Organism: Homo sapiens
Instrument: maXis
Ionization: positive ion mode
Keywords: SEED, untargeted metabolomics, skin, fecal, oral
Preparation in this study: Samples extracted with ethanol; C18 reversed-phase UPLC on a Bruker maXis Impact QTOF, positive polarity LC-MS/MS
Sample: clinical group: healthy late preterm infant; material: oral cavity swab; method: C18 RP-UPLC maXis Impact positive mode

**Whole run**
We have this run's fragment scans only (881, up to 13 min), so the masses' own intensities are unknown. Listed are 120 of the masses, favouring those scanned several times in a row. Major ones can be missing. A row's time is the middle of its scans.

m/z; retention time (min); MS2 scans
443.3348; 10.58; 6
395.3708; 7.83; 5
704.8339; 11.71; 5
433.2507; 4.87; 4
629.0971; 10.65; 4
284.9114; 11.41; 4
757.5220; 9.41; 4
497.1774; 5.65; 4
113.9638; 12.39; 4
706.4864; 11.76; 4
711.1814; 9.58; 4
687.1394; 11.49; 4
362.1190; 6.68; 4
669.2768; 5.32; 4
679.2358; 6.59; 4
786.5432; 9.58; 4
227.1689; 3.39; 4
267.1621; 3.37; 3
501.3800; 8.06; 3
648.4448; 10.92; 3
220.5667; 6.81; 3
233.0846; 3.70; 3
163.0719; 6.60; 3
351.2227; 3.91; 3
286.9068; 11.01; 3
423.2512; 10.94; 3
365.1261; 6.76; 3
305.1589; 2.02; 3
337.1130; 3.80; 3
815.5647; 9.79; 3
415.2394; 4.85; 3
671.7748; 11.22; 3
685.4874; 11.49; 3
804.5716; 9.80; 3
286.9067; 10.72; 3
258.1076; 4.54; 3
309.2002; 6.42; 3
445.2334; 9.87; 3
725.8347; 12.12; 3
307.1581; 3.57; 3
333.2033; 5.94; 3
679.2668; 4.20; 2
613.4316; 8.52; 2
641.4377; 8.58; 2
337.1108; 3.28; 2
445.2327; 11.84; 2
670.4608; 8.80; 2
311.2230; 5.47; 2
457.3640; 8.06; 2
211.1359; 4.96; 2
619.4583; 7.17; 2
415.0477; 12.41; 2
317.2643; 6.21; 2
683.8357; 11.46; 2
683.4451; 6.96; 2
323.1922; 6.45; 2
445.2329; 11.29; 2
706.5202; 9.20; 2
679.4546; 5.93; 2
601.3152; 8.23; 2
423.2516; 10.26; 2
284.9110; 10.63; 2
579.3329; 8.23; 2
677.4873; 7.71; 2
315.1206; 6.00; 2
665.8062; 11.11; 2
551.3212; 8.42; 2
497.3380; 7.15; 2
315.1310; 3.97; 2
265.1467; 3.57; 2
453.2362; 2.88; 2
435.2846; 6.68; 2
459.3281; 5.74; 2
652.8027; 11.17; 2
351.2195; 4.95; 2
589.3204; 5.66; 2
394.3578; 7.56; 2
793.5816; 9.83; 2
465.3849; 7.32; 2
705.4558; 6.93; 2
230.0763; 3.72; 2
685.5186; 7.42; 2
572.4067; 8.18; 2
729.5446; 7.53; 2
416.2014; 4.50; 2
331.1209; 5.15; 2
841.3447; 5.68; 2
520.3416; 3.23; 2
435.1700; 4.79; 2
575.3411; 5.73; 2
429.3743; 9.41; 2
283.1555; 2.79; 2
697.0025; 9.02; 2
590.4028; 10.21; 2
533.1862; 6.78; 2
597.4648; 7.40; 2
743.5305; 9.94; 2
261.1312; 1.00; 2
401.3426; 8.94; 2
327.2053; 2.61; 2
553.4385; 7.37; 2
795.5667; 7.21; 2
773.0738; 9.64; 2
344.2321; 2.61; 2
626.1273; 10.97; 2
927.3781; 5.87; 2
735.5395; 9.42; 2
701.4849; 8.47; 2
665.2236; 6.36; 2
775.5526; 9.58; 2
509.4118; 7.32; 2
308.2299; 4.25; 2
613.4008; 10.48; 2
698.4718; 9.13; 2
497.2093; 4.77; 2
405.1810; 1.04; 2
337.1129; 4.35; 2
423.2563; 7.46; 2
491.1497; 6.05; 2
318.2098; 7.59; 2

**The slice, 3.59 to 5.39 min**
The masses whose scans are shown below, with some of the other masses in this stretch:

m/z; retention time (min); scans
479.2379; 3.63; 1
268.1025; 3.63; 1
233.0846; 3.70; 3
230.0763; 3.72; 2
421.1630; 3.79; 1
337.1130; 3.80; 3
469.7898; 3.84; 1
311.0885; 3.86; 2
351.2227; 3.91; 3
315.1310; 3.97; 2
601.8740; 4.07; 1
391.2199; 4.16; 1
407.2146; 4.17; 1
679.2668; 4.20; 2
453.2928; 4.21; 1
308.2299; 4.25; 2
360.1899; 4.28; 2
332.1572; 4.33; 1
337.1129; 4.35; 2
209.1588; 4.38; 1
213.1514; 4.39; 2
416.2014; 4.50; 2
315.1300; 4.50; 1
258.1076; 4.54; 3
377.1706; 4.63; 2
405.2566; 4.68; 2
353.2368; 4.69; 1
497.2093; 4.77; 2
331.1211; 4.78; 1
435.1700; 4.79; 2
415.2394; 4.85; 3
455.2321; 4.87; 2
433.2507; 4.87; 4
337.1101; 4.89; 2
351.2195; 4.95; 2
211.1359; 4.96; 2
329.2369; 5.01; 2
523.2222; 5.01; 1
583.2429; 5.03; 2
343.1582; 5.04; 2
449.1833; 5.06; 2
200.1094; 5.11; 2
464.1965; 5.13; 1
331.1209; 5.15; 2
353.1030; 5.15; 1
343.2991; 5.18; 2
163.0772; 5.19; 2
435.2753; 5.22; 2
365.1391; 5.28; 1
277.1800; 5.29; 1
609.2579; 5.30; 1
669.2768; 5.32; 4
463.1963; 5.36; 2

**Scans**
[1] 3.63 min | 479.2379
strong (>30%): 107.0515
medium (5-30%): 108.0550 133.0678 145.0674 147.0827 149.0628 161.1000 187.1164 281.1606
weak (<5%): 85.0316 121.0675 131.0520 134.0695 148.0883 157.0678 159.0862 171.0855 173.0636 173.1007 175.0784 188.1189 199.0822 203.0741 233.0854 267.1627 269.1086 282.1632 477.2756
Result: Candidate ion formulas, none certain: C28H35N2O3S+ 0.08.

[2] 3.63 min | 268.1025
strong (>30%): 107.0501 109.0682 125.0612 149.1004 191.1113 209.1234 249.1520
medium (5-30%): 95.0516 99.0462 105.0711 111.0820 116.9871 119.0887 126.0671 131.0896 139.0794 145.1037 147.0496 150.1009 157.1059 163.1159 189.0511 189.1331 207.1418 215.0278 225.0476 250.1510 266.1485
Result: Not annotated.

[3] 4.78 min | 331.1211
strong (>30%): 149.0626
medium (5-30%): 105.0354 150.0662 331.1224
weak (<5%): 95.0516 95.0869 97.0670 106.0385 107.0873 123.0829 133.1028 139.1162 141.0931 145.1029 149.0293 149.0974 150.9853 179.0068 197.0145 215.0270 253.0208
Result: Tentative composition C18H19O6+. A better scan would help confirm this. Some main peaks are unassigned, so the spectrum may be mixed.

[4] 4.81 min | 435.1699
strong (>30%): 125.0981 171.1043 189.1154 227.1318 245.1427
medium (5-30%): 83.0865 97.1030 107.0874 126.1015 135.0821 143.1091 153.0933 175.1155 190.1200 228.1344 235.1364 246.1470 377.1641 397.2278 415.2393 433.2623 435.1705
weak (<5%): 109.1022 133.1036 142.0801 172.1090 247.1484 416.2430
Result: Small ions: 125.0981 C8H13O+, 107.0874 C8H11+, 97.1030 C7H13+, 83.0865 C6H11+.

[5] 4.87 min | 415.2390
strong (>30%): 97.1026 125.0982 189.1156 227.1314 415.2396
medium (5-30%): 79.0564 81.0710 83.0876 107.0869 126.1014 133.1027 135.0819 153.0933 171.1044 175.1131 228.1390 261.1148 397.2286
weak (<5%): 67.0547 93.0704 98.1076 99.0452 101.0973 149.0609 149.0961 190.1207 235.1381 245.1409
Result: Small ions: 125.0982 C8H13O+, 107.0869 C8H11+, 97.1026 C7H13+, 83.0876 C6H11+, 81.0710 C6H9+.

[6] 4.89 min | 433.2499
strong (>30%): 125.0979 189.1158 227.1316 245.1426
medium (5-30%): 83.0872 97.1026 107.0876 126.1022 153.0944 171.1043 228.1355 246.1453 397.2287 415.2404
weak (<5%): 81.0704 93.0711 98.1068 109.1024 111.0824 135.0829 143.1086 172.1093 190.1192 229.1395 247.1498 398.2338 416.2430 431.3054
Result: Precursor loses H2O to 415.2404, 2 H2O to 397.2287. Small ions: 125.0979 C8H13O+, 107.0876 C8H11+, 97.1026 C7H13+, 83.0872 C6H11+.

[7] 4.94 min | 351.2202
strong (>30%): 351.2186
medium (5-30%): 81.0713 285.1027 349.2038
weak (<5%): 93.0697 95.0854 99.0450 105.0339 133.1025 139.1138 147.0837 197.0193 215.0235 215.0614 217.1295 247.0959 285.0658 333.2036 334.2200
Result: Tentative composition C20H31O5+. A better scan would help confirm this.

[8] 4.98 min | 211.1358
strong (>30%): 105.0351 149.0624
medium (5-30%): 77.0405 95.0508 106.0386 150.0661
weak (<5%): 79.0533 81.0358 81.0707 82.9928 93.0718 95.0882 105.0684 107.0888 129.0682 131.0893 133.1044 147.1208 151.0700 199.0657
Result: C12H19O3+; most likely C12H18O3 as [M+H]+. No structure assigned. (p = 0.85).
Peak formulas, by exact mass:
- 105.0351 = C7H5O+
- 95.0508 = C6H7O+
- 77.0405 = C6H5+

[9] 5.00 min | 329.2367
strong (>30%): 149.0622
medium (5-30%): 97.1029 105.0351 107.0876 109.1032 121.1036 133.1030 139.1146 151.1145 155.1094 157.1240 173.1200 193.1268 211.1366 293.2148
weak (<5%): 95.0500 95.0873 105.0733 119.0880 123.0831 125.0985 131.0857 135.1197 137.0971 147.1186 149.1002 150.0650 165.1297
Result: The ion is C18H33O5+. Another ion of the same compound would help confirm this. Some main peaks are unassigned, so the spectrum may be mixed.

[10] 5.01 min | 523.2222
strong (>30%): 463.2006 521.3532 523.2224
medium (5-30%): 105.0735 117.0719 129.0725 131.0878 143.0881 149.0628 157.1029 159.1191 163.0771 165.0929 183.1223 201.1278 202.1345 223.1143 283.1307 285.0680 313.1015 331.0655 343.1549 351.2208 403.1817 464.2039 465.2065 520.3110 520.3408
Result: Tentative composition C24H36NaO11+. A better scan would help confirm this. (p = 0.78).
Peak formulas, by exact mass:
- 463.2006 = C24H31O9+
- 351.2208 = C20H31O5+
- 343.1549 = C18H24NaO5+
- 313.1015 = C16H18NaO5+
- 223.1143 = C16H15O+
- 201.1278 = C14H17O+
- 165.0929 = C10H13O2+
- 163.0771 = C10H11O2+
- 157.1029 = C12H13+
- 117.0719 = C9H9+

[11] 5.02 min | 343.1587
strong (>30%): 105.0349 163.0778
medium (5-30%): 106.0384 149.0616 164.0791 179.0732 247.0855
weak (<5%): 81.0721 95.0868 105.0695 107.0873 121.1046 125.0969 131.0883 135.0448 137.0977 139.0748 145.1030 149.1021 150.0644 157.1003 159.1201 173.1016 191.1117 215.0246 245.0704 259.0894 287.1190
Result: The ion is C20H23O5+. A better scan would help confirm this. (p = 0.96).
Peak formulas, by exact mass:
- 149.0616 = C9H9O2+
- 105.0349 = C7H5O+

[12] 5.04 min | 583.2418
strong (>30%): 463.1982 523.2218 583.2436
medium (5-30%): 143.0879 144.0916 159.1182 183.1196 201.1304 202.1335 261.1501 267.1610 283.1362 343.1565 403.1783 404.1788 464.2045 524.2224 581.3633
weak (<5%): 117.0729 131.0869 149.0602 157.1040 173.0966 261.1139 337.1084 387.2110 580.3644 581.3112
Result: Tentative composition C26H40NaO13+. (p = 0.58).
Peak formulas, by exact mass:
- 583.2436 = C26H40NaO13+ precursor
- 387.2110 = C21H32NaO5+
- 343.1565 = C13H27O10+
- 337.1084 = C11H22NaO10+
- 267.1610 = C15H23O4+
- 261.1501 = C16H21O3+
- 159.1182 = C12H15+
- 131.0869 = C10H11+

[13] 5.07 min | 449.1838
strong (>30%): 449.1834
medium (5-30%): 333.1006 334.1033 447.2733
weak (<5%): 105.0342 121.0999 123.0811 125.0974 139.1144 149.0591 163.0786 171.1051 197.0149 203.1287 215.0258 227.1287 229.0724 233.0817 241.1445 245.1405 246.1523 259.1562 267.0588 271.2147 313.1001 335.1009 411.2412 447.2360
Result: Tentative composition C21H30NaO9+. A better scan would help confirm this.

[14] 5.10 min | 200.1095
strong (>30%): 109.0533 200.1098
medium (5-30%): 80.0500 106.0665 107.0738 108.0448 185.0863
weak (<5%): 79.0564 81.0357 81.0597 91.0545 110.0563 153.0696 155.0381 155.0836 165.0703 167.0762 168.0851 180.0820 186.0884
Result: Tentatively 3-(4-methylanilino)phenol, Cc1ccc(Nc2cccc(O)c2)cc1 or a related isomer (C13H13NO, [M+H]+). (p = 0.51). Likely class: Benzene and substituted derivatives.
Peak formulas, by exact mass:
- 200.1098 = C13H14NO+ precursor
- 108.0448 = C6H6NO+ (C7H8 lost)
- 106.0665 = C7H8N+ (C6H6O lost)
- 80.0500 = C5H6N+

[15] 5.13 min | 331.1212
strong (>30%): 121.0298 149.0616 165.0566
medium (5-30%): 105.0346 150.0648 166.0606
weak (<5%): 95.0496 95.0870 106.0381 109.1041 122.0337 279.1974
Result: C18H19O6+; most likely C18H18O6 as [M+H]+. No structure assigned. (p = 0.89). Likely class: Benzene and substituted derivatives. A better scan would help confirm this.
Peak formulas, by exact mass:
- 165.0566 = C9H9O3+
- 149.0616 = C9H9O2+
- 121.0298 = C7H5O2+
- 105.0346 = C7H5O+
Structure candidates for C18H18O6 [M+H]+, most likely first:
- 0.14 O=C(OCCOCCOC(=O)c1ccc(O)cc1)c1ccccc1 (in silico)
- 0.05 O=C(OCCOCCOC(=O)c1ccccc1O)c1ccccc1 (in silico)
- 0.81 not listed

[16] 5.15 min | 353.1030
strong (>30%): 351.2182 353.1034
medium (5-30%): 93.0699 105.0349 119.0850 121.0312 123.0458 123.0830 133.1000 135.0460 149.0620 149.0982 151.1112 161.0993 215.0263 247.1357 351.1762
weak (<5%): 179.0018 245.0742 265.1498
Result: Appears at about the same time as scan 15, and the two masses fit one molecule, C18H18O6, as [M+H]+ there and [M+Na]+ here. The ion is then C18H18NaO6+.

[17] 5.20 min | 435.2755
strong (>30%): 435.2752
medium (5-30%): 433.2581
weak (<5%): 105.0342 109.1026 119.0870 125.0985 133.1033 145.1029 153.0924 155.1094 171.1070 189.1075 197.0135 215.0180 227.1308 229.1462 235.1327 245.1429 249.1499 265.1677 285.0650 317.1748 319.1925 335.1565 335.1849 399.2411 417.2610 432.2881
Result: Tentative composition C23H40NaO6+. Another ion of the same compound would help confirm this.

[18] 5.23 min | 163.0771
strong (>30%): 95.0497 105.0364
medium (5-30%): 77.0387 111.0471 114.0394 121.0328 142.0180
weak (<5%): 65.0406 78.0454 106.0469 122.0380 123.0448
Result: Tentative composition C10H11O2+. A better scan would help confirm this. Some main peaks are unassigned, so the spectrum may be mixed.

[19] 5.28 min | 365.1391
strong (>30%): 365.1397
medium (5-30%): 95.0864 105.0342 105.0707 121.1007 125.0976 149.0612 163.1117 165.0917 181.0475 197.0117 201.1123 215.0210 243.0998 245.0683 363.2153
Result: Tentatively Di(propylene glycol) dibenzoate, CC(COCC(C)OC(=O)c1ccccc1)OC(=O)c1ccccc1 or a related isomer (C20H22O5, [M+Na]+). A better scan would help confirm this. (p = 0.58).
Peak formulas, by exact mass:
- 365.1397 = C20H22NaO5+ precursor
- 181.0475 = C7H10NaO4+
- 165.0917 = C10H13O2+
- 163.1117 = C11H15O+
- 149.0612 = C9H9O2+
- 125.0976 = C8H13O+
- 105.0707 = C8H9+
- 105.0342 = C7H5O+
- 95.0864 = C7H11+
Structure candidates for C20H22O5 [M+Na]+, most likely first:
- 0.10 Di(propylene glycol) dibenzoate, CC(COCC(C)OC(=O)c1ccccc1)OC(=O)c1ccccc1
- 0.05 3-(3-benzoyloxypropoxy)propyl benzoate, O=C(OCCCOCCCOC(=O)c1ccccc1)c1ccccc1
- 0.04 2-(2-benzoyloxypropoxy)propyl benzoate, CC(COC(=O)c1ccccc1)OCC(C)OC(=O)c1ccccc1
- 0.03 [2-(benzoyloxymethyl)-2-(hydroxymethyl)butyl] benzoate, CCC(CO)(COC(=O)c1ccccc1)COC(=O)c1ccccc1
- 0.78 not listed

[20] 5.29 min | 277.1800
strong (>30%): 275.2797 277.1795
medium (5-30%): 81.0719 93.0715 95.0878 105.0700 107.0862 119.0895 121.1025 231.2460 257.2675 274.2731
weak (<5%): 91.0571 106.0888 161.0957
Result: The ion is C15H26NaO3+.

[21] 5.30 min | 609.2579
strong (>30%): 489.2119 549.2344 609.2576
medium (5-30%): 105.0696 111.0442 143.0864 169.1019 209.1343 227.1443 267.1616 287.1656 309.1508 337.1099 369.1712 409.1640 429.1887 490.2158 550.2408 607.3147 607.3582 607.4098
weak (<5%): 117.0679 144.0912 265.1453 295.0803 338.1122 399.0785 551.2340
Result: C28H42NaO13+; most likely C28H42O13 as [M+Na]+. No structure assigned. A better scan would help confirm this. (p = 0.90).
Peak formulas, by exact mass:
- 609.2576 = C28H42NaO13+ precursor
- 429.1887 = C22H30NaO7+
- 409.1640 = C15H30NaO11+
- 369.1712 = C20H26NaO5+
- 309.1508 = C20H21O3+
- 267.1616 = C15H23O4+
- 265.1453 = C15H21O4+
- 227.1443 = C16H19O+
- 209.1343 = C16H17+
- 169.1019 = C13H13+
- 143.0864 = C11H11+
- 111.0442 = C6H7O2+

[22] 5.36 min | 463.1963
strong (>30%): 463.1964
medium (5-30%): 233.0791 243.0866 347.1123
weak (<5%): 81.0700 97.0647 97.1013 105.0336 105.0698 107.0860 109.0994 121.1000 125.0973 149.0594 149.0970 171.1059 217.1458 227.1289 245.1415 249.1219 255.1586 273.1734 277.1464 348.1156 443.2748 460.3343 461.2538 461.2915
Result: Tentative composition C22H32NaO9+. A better scan would help confirm this. (p = 0.85).
Peak formulas, by exact mass:
- 463.1964 = C22H32NaO9+ precursor
- 347.1123 = C16H20NaO7+
- 273.1734 = C14H25O5+
- 227.1289 = C12H19O4+
- 217.1458 = C11H21O4+
- 149.0970 = C10H13O+
- 107.0860 = C8H11+
- 105.0336 = C7H5O+
- 81.0700 = C6H9+

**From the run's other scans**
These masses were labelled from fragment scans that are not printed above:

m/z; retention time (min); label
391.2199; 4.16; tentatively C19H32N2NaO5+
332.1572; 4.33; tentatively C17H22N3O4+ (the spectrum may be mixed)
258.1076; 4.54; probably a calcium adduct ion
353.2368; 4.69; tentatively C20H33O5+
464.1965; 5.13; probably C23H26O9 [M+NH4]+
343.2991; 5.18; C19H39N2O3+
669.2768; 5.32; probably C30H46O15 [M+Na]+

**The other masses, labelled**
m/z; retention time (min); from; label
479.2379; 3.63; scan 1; unknown
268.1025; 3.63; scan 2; unknown
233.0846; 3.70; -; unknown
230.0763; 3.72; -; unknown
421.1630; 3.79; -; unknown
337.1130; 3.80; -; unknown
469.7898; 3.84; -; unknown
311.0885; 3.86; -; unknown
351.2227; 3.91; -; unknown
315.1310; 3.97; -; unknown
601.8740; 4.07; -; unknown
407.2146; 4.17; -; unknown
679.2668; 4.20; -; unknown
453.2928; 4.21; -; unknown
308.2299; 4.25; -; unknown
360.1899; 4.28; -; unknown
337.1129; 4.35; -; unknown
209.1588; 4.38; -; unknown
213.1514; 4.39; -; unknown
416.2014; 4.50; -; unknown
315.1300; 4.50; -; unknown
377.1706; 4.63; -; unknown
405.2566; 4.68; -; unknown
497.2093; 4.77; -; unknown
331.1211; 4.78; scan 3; tentatively C18H19O6+ (the spectrum may be mixed)
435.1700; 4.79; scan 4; unknown
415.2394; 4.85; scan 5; unknown
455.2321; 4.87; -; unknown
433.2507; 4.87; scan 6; unknown
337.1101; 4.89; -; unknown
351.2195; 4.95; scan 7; tentatively C20H31O5+
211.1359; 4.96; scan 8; probably C12H18O3 [M+H]+
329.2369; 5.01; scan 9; probably C18H33O5+ (the spectrum may be mixed)
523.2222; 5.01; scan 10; tentatively C24H36NaO11+
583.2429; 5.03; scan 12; tentatively C26H40NaO13+
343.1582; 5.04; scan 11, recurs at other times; probably C20H23O5+ (perhaps background, or a peak's tail)
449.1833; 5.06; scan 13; tentatively C21H30NaO9+
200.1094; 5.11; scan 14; tentatively 3-(4-methylanilino)phenol or an isomer, C13H13NO [M+H]+
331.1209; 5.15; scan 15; probably C18H18O6 [M+H]+
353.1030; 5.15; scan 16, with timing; probably [M+Na]+ of the molecule that gives 331.1209 (C18H18O6)
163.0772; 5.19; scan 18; tentatively C10H11O2+ (the spectrum may be mixed)
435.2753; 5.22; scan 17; tentatively C23H40NaO6+
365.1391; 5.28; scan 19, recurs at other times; tentatively Di(propylene glycol) dibenzoate or an isomer, C20H22O5 [M+Na]+, usually a lab contaminant (perhaps background, or a peak's tail)
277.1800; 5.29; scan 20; probably C15H26NaO3+
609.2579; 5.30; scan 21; probably C28H42O13 [M+Na]+
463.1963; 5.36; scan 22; tentatively C22H32NaO9+

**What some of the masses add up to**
- At 5.15 min, 2 masses probably come from one molecule, C18H18O6: 331.1209 [M+H]+ and 353.1030 [M+Na]+.